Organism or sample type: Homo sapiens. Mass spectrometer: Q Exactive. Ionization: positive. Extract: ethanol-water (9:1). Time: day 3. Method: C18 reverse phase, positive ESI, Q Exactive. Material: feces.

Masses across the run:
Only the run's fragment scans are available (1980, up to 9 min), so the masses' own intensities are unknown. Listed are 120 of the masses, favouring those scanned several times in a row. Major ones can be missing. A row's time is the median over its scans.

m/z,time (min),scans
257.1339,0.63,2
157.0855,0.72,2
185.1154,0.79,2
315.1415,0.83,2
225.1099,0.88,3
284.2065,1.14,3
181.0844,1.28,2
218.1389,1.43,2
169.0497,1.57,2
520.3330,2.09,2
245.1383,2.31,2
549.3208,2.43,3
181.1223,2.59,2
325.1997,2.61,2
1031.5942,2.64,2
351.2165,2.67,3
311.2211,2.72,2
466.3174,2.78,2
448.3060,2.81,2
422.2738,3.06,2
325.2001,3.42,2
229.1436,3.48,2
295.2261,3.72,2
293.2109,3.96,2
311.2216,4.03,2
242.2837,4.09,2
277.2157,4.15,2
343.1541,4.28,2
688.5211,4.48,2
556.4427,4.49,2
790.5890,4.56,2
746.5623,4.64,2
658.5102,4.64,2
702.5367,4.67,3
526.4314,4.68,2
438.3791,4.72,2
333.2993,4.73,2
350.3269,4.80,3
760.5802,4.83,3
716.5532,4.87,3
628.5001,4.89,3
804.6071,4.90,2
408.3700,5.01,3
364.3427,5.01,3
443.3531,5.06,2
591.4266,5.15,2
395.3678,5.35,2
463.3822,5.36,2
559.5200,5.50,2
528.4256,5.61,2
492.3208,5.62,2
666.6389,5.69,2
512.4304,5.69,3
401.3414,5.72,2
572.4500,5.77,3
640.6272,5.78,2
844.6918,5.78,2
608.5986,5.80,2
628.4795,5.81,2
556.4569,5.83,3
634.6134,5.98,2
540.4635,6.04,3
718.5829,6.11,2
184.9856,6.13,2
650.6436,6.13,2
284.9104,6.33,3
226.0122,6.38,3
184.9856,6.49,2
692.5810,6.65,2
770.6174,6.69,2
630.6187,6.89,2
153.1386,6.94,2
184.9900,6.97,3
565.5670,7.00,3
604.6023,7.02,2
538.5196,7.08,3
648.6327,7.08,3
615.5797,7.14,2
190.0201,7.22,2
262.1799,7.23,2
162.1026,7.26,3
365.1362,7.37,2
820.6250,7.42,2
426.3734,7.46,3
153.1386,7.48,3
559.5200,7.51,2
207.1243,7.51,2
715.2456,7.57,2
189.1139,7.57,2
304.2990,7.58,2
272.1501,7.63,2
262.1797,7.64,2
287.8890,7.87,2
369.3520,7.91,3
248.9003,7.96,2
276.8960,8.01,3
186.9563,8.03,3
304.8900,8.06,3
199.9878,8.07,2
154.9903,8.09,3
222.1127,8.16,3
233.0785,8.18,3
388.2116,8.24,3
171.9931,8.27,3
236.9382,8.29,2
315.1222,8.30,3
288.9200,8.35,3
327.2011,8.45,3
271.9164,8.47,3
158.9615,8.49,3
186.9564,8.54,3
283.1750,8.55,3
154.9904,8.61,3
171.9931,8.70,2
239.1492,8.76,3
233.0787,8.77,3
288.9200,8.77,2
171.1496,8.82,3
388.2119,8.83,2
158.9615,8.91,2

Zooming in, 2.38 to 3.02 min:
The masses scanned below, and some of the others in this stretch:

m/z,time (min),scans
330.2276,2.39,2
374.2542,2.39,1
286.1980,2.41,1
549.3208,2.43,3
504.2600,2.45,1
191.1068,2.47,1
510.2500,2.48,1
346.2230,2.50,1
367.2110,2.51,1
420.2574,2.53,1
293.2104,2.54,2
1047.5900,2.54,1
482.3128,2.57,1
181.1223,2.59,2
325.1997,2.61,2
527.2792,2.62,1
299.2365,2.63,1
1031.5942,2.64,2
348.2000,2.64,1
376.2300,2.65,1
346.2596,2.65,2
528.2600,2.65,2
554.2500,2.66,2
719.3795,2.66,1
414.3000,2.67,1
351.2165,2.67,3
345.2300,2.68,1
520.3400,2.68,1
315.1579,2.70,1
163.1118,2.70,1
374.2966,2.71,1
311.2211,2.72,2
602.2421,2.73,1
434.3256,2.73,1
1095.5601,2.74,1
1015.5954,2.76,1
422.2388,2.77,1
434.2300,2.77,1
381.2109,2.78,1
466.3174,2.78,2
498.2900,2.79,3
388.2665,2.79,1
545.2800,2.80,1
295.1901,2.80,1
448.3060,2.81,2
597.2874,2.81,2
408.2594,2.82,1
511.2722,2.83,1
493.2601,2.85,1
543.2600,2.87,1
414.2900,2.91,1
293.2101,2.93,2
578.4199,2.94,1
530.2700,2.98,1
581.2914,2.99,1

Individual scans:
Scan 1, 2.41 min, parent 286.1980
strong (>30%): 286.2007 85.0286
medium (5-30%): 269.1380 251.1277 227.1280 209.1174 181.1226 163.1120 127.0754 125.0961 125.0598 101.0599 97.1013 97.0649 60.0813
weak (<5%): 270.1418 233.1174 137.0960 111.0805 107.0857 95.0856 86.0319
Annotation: By mass alone: 85.0286 C4H5O2+, 60.0813 C3H10N+. Possible markers: 85.0286 (the acylcarnitine marker).

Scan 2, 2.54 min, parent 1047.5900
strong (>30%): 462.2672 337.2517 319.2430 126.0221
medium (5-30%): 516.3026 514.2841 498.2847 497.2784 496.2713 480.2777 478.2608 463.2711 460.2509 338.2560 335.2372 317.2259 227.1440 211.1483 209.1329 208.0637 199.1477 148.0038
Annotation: Tentative composition C54H88NaO18+. Another ion of the same compound would help confirm this.
Annotated peaks: 199.1477 C15H19+; 209.1329 C16H17+; 211.1483 C16H19+; 227.1440 C16H19O+; 319.2430 C24H31+; 338.2560 C22H35NaO+•

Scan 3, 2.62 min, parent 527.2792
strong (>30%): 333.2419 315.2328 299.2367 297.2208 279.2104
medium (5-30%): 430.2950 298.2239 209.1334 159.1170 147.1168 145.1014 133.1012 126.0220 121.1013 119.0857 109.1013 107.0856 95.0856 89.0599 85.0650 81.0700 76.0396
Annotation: By mass alone: 159.1170 C12H15+, 147.1168 C11H15+, 145.1014 C11H13+, 133.1012 C10H13+, 121.1013 C9H13+, 119.0857 C9H11+, 109.1013 C8H13+, 107.0856 C8H11+, 95.0856 C7H11+, 89.0599 C4H9O2+, 81.0700 C6H9+, 76.0396 C2H6NO2+. Possible markers: 89.0599 (polyethylene glycol unit). Ranked ion formulas (unconfirmed): C26H43N2O7S+, score 0.19.

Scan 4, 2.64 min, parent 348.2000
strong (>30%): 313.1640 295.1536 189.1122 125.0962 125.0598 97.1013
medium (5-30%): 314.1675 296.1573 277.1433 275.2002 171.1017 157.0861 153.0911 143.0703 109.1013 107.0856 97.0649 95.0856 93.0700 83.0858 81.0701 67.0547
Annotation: Tentative composition C16H30NO7+.
Annotated peaks: 67.0547 C5H7+; 81.0701 C6H9+; 83.0858 C6H11+; 93.0700 C7H9+; 95.0856 C7H11+; 97.0649 C6H9O+; 97.1013 C7H13+; 107.0856 C8H11+; 109.1013 C8H13+; 125.0598 C7H9O2+; 125.0962 C8H13O+; 143.0703 C7H11O3+; 153.0911 C9H13O2+ loss of C7H17NO5; 157.0861 C8H13O3+ loss of C8H17NO4; 171.1017 C9H15O3+ loss of C7H15NO4; 189.1122 C9H17O4+ loss of C7H13NO3; 277.1433 C16H21O4+; 295.1536 C16H23O5+ loss of 2 H2O + NH3; 313.1640 C16H25O6+ loss of H2O + NH3

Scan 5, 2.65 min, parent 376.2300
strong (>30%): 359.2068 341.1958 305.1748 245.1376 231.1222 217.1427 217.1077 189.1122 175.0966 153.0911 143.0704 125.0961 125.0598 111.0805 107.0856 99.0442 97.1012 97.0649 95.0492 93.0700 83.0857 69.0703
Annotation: By mass alone: 107.0856 C8H11+, 97.1012 C7H13+, 93.0700 C7H9+, 83.0857 C6H11+, 69.0703 C5H9+. Ranked ion formulas (unconfirmed): C16H35NNaO7+, score 0.08.

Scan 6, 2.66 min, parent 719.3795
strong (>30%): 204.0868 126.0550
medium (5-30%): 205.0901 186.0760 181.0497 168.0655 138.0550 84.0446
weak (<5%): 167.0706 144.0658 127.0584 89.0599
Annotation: Tentative composition C34H59N2O12S+.
Annotated peaks: 84.0446 C4H6NO+; 126.0550 C6H8NO2+; 138.0550 C7H8NO2+; 144.0658 C6H10NO3+; 168.0655 C8H10NO3+; 181.0497 C9H9O4+; 186.0760 C8H12NO4+; 204.0868 C8H14NO5+

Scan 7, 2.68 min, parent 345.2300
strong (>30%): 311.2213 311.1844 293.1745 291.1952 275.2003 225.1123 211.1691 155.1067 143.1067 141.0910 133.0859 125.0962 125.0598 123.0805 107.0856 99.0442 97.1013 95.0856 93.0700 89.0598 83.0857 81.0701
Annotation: Tentative composition C18H33O6+. Another ion of the same compound would help confirm this.
Annotated peaks: 81.0701 C6H9+; 83.0857 C6H11+; 89.0598 C4H9O2+; 93.0700 C7H9+; 95.0856 C7H11+; 97.1013 C7H13+; 99.0442 C5H7O2+; 107.0856 C8H11+; 123.0805 C8H11O+; 125.0598 C7H9O2+; 125.0962 C8H13O+; 133.0859 C6H13O3+; 141.0910 C8H13O2+; 143.1067 C8H15O2+; 155.1067 C9H15O2+ loss of C9H18O4; 211.1691 C13H23O2+ loss of C5H10O4; 291.1952 C18H27O3+ loss of 3 H2O; 293.1745 C17H25O4+; 311.1844 C17H27O5+

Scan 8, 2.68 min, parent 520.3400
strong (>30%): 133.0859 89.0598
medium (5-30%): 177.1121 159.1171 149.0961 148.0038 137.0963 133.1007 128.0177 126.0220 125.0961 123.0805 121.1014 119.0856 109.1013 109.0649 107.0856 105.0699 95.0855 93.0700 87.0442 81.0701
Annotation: By mass alone: 159.1171 C12H15+, 133.1007 C10H13+, 121.1014 C9H13+, 119.0856 C9H11+, 109.1013 C8H13+, 107.0856 C8H11+, 105.0699 C8H9+, 95.0855 C7H11+, 93.0700 C7H9+, 89.0598 C4H9O2+, 87.0442 C4H7O2+, 81.0701 C6H9+. Possible markers: 89.0598 (polyethylene glycol unit). Ranked ion formulas (unconfirmed): C26H51NO7P+, score 0.35.

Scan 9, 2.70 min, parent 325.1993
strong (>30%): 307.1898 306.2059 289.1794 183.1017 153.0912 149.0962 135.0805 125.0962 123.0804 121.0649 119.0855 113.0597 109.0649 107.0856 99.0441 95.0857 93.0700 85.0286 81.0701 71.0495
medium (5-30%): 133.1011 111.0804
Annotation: Tentative composition C18H29O5+. This scan alone may not settle the call.
Annotated peaks: 71.0495 C4H7O+; 81.0701 C6H9+; 85.0286 C4H5O2+; 93.0700 C7H9+; 95.0857 C7H11+; 99.0441 C5H7O2+; 107.0856 C8H11+; 109.0649 C7H9O+; 111.0804 C7H11O+; 113.0597 C6H9O2+; 119.0855 C9H11+; 121.0649 C8H9O+; 123.0804 C8H11O+; 125.0962 C8H13O+; 133.1011 C10H13+ loss of C8H16O5; 135.0805 C9H11O+ loss of C9H18O4; 149.0962 C10H13O+ loss of C8H16O4; 153.0912 C9H13O2+ loss of C9H16O3; 183.1017 C10H15O3+ loss of C8H14O2; 289.1794 C18H25O3+ loss of 2 H2O; 307.1898 C18H27O4+ loss of H2O

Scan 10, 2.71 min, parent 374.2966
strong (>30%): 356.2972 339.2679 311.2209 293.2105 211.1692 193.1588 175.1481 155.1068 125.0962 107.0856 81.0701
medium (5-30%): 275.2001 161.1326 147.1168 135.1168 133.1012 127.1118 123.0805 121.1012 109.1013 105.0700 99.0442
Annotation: By mass alone: 161.1326 C12H17+, 147.1168 C11H15+, 135.1168 C10H15+, 133.1012 C10H13+, 121.1012 C9H13+, 109.1013 C8H13+, 107.0856 C8H11+, 105.0700 C8H9+, 81.0701 C6H9+.

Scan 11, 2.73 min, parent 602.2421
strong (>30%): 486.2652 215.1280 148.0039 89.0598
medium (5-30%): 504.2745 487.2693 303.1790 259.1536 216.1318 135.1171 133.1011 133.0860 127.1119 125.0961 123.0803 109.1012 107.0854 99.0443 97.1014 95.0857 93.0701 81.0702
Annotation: [M+Na]+ of C26H45NO9S2; probably taurodeoxycholic acid 3-sulfate, CC(CCC(=O)NCCS(=O)(=O)O)C1CCC2C3CCC4CC(OS(=O)(=O)O)CCC4(C)C3CC(O)C12C or a near isomer.
Annotated peaks: 81.0702 C6H9+; 89.0598 C4H9O2+; 93.0701 C7H9+; 95.0857 C7H11+; 97.1014 C7H13+; 99.0443 C5H7O2+; 107.0854 C8H11+; 109.1012 C8H13+; 123.0803 C8H11O+; 125.0961 C8H13O+; 127.1119 C8H15O+; 133.0860 C6H13O3+; 133.1011 C10H13+; 135.1171 C10H15+; 215.1280 C11H19O4+; 504.2745 C26H43NNaO5S+ loss of H2O4S

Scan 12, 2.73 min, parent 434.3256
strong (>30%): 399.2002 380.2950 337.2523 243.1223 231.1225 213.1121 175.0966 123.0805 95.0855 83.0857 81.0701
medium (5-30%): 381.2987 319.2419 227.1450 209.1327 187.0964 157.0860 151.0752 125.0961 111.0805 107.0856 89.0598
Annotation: Tentatively CC(CCC(=O)OCCN)C1CCC2C3C(O)CC4CC(O)CCC4(C)C3CC(O)C12C (C26H45NO5, [M+H-H2O]+). This scan alone may not settle the call.
Annotated peaks: 81.0701 C6H9+; 83.0857 C6H11+; 95.0855 C7H11+; 107.0856 C8H11+; 111.0805 C7H11O+; 123.0805 C8H11O+; 125.0961 C8H13O+; 151.0752 C9H11O2+; 157.0860 C8H13O3+; 175.0966 C8H15O4+; 187.0964 C9H15O4+; 209.1327 C16H17+; 213.1121 C11H17O4+; 319.2419 C24H31+; 337.2523 C24H33O+; 380.2950 C26H38NO+ loss of 3 H2O
Possible structures for C26H45NO5 [M+H-H2O]+ (probability): CC(CCC(=O)OCCN)C1CCC2C3C(O)CC4CC(O)CCC4(C)C3CC(O)C12C: 63%; none of these: 37%

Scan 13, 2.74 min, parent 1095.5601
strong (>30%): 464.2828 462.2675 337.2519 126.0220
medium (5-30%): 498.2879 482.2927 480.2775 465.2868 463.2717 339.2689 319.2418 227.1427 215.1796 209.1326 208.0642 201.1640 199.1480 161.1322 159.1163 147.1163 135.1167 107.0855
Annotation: By mass alone: 161.1322 C12H17+, 135.1167 C10H15+, 107.0855 C8H11+.

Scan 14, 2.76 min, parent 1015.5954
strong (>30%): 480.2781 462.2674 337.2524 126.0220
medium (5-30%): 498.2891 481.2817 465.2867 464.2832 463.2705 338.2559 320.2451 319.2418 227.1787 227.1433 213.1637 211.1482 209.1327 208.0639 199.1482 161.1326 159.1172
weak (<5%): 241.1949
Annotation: By mass alone: 161.1326 C12H17+, 159.1172 C12H15+.

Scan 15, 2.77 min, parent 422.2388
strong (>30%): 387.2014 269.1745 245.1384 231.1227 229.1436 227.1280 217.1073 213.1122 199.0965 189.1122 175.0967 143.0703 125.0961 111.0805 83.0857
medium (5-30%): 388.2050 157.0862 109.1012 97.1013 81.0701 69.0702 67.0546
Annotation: Tentative composition C19H36NO9+.
Annotated peaks: 67.0546 C5H7+; 69.0702 C5H9+; 81.0701 C6H9+; 83.0857 C6H11+; 97.1013 C7H13+; 109.1012 C8H13+; 111.0805 C7H11O+; 125.0961 C8H13O+; 143.0703 C7H11O3+; 157.0862 C8H13O3+; 175.0967 C8H15O4+; 189.1122 C9H17O4+; 199.0965 C10H15O4+; 213.1122 C11H17O4+; 217.1073 C10H17O5+; 227.1280 C12H19O4+ loss of C7H17NO5; 229.1436 C12H21O4+ loss of C7H15NO5; 231.1227 C11H19O5+ loss of C8H17NO4; 245.1384 C12H21O5+ loss of C7H15NO4; 269.1745 C15H25O4+ loss of C4H11NO5; 387.2014 C19H31O8+ loss of H2O + NH3

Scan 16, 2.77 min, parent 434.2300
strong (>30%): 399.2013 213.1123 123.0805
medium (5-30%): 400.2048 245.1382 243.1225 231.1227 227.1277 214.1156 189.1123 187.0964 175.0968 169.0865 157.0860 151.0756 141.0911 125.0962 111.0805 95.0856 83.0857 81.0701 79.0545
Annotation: By mass alone: 95.0856 C7H11+, 83.0857 C6H11+, 81.0701 C6H9+, 79.0545 C6H7+.

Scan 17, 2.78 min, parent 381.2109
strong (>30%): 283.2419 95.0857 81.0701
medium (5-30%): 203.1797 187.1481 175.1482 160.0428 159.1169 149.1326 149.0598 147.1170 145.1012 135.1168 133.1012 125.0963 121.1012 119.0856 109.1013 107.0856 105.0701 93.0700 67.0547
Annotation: Tentative composition C17H33O9+. Another ion of the same compound would help confirm this.
Annotated peaks: 67.0547 C5H7+; 81.0701 C6H9+; 93.0700 C7H9+; 95.0857 C7H11+; 105.0701 C8H9+; 107.0856 C8H11+; 109.1013 C8H13+; 119.0856 C9H11+; 121.1012 C9H13+; 125.0963 C8H13O+; 133.1012 C10H13+; 135.1168 C10H15+; 145.1012 C11H13+; 147.1170 C11H15+; 149.0598 C9H9O2+; 149.1326 C11H17+; 159.1169 C12H15+; 175.1482 C13H19+; 187.1481 C14H19+; 203.1797 C15H23+

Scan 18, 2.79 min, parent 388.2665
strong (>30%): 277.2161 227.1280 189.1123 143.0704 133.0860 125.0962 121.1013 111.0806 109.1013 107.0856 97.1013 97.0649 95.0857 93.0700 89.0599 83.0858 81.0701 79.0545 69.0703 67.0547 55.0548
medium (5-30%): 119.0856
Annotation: By mass alone: 121.1013 C9H13+, 119.0856 C9H11+, 109.1013 C8H13+, 107.0856 C8H11+, 97.1013 C7H13+, 95.0857 C7H11+, 93.0700 C7H9+, 89.0599 C4H9O2+, 83.0858 C6H11+, 81.0701 C6H9+, 79.0545 C6H7+, 69.0703 C5H9+, 67.0547 C5H7+, 55.0548 C4H7+. Possible markers: 89.0599 (polyethylene glycol unit). Ranked ion formulas (unconfirmed): C20H38NO6+, score 0.33.

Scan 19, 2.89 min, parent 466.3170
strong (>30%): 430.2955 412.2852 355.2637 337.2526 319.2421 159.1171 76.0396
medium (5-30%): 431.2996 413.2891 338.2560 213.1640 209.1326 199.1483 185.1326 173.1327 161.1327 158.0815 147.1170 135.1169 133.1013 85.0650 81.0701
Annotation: Tentatively glycohyocholic acid, CC(CCC(=O)NCC(=O)O)C1CCC2C3C(O)C(O)C4CC(O)CCC4(C)C3CCC12C (C26H43NO6, [M+H]+).
Annotated peaks: 76.0396 C2H6NO2+; 81.0701 C6H9+; 85.0650 C5H9O+; 133.1013 C10H13+; 135.1169 C10H15+; 147.1170 C11H15+; 158.0815 C7H12NO3+; 159.1171 C12H15+; 161.1327 C12H17+; 173.1327 C13H17+; 185.1326 C14H17+; 199.1483 C15H19+; 209.1326 C16H17+; 213.1640 C16H21+; 319.2421 C24H31+; 337.2526 C24H33O+; 355.2637 C24H35O2+; 412.2852 C26H38NO3+ loss of 3 H2O; 430.2955 C26H40NO4+ loss of 2 H2O
Possible structures for C26H43NO6 [M+H]+ (probability): glycohyocholic acid, CC(CCC(=O)NCC(=O)O)C1CCC2C3C(O)C(O)C4CC(O)CCC4(C)C3CCC12C: 68%; none of these: 32%

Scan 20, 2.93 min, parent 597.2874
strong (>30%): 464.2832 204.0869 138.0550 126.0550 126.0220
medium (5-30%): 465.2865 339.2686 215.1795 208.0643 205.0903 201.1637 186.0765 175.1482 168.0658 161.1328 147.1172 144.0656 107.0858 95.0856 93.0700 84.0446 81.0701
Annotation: Tentative composition C26H49N2O9S2+.
Annotated peaks: 81.0701 C6H9+; 84.0446 C4H6NO+; 93.0700 C7H9+; 95.0856 C7H11+; 107.0858 C8H11+; 126.0220 C2H8NO3S+; 126.0550 C6H8NO2+; 138.0550 C7H8NO2+; 144.0656 C6H10NO3+; 147.1172 C11H15+; 161.1328 C12H17+; 168.0658 C8H10NO3+; 175.1482 C13H19+; 186.0765 C8H12NO4+; 201.1637 C15H21+; 208.0643 C7H14NO4S+; 215.1795 C16H23+; 339.2686 C24H35O+
Possible structures for C26H45NO9S2 [M+NH4]+ (probability): Taurochenodeoxycholic acid 3-sulfate, CC(CCC(=O)NCCS(=O)(=O)O)C1CCC2C3C(O)CC4CC(OS(=O)(=O)O)CCC4(C)C3CCC12C: 21%; Taurochenodeoxycholic acid 7-sulfate, CC(CCC(=O)NCCS(=O)(=O)O)C1CCC2C3C(OS(=O)(=O)O)CC4CC(O)CCC4(C)C3CCC12C: 4%; none of these: 75%

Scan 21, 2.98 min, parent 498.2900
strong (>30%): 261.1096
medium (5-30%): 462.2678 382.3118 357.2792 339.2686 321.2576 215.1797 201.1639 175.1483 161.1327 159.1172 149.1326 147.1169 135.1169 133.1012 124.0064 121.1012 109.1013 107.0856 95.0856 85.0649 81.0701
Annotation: The ion is C26H44NO6S+. This scan alone may not settle the call.
Annotated peaks: 81.0701 C6H9+; 85.0649 C5H9O+; 95.0856 C7H11+; 107.0856 C8H11+; 109.1013 C8H13+; 121.1012 C9H13+; 124.0064 C2H6NO3S+; 133.1012 C10H13+; 135.1169 C10H15+; 147.1169 C11H15+; 149.1326 C11H17+; 159.1172 C12H15+; 161.1327 C12H17+; 175.1483 C13H19+; 201.1639 C15H21+; 215.1797 C16H23+; 321.2576 C24H33+; 339.2686 C24H35O+; 357.2792 C24H37O2+ loss of C2H7NO4S; 382.3118 C23H44NOS+ loss of C3O5; 462.2678 C26H40NO4S+ loss of 2 H2O

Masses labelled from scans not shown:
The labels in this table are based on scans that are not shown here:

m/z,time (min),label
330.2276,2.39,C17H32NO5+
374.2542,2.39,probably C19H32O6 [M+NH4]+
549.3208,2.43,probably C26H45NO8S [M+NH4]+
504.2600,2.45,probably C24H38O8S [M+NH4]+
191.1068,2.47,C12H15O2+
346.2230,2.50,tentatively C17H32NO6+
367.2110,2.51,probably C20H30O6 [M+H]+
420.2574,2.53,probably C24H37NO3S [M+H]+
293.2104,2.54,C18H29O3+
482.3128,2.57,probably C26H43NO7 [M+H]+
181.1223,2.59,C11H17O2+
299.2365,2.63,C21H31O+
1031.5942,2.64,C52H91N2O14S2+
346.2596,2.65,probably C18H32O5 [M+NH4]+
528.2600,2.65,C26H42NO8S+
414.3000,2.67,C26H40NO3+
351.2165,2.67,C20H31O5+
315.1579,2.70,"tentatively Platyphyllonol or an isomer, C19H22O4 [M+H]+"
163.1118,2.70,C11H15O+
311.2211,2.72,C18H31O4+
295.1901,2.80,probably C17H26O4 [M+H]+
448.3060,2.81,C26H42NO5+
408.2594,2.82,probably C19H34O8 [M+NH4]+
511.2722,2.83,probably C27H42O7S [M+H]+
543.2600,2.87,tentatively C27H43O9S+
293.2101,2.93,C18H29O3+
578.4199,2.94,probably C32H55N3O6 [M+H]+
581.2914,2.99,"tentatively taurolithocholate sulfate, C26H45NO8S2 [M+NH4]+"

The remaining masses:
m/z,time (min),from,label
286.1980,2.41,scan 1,unknown
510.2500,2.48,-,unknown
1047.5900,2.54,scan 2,tentatively C54H88NaO18+
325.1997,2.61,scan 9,tentatively C18H29O5+
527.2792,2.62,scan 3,unknown
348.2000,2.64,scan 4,tentatively C16H30NO7+
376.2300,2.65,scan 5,unknown
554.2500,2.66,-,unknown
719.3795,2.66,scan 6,tentatively C34H59N2O12S+
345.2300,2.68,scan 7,tentatively C18H33O6+
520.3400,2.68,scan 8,unknown
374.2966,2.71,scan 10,unknown
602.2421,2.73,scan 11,"likely taurodeoxycholic acid 3-sulfate or an isomer, C26H45NO9S2 [M+Na]+"
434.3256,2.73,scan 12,"tentatively CC(CCC(=O)OCCN)C1CCC2C3C(O)CC4CC(O)CCC4(C)C3CC(O)C12C, C26H45NO5 [M+H-H2O]+"
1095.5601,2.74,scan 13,unknown
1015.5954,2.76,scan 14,unknown
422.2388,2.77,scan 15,tentatively C19H36NO9+
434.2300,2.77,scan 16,unknown
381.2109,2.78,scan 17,tentatively C17H33O9+
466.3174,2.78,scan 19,"tentatively glycohyocholic acid, C26H43NO6 [M+H]+"
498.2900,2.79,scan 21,probably C26H44NO6S+
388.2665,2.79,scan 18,unknown
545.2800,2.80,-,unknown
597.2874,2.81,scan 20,tentatively C26H49N2O9S2+
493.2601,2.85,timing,probably [M+H-H2O]+ of the molecule that gives 511.2722 (C27H42O7S)
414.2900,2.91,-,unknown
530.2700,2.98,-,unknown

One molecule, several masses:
- At 2.83 min, 2 masses probably come from one molecule, C27H42O7S: 511.2722 [M+H]+ and 493.2601 [M+H-H2O]+.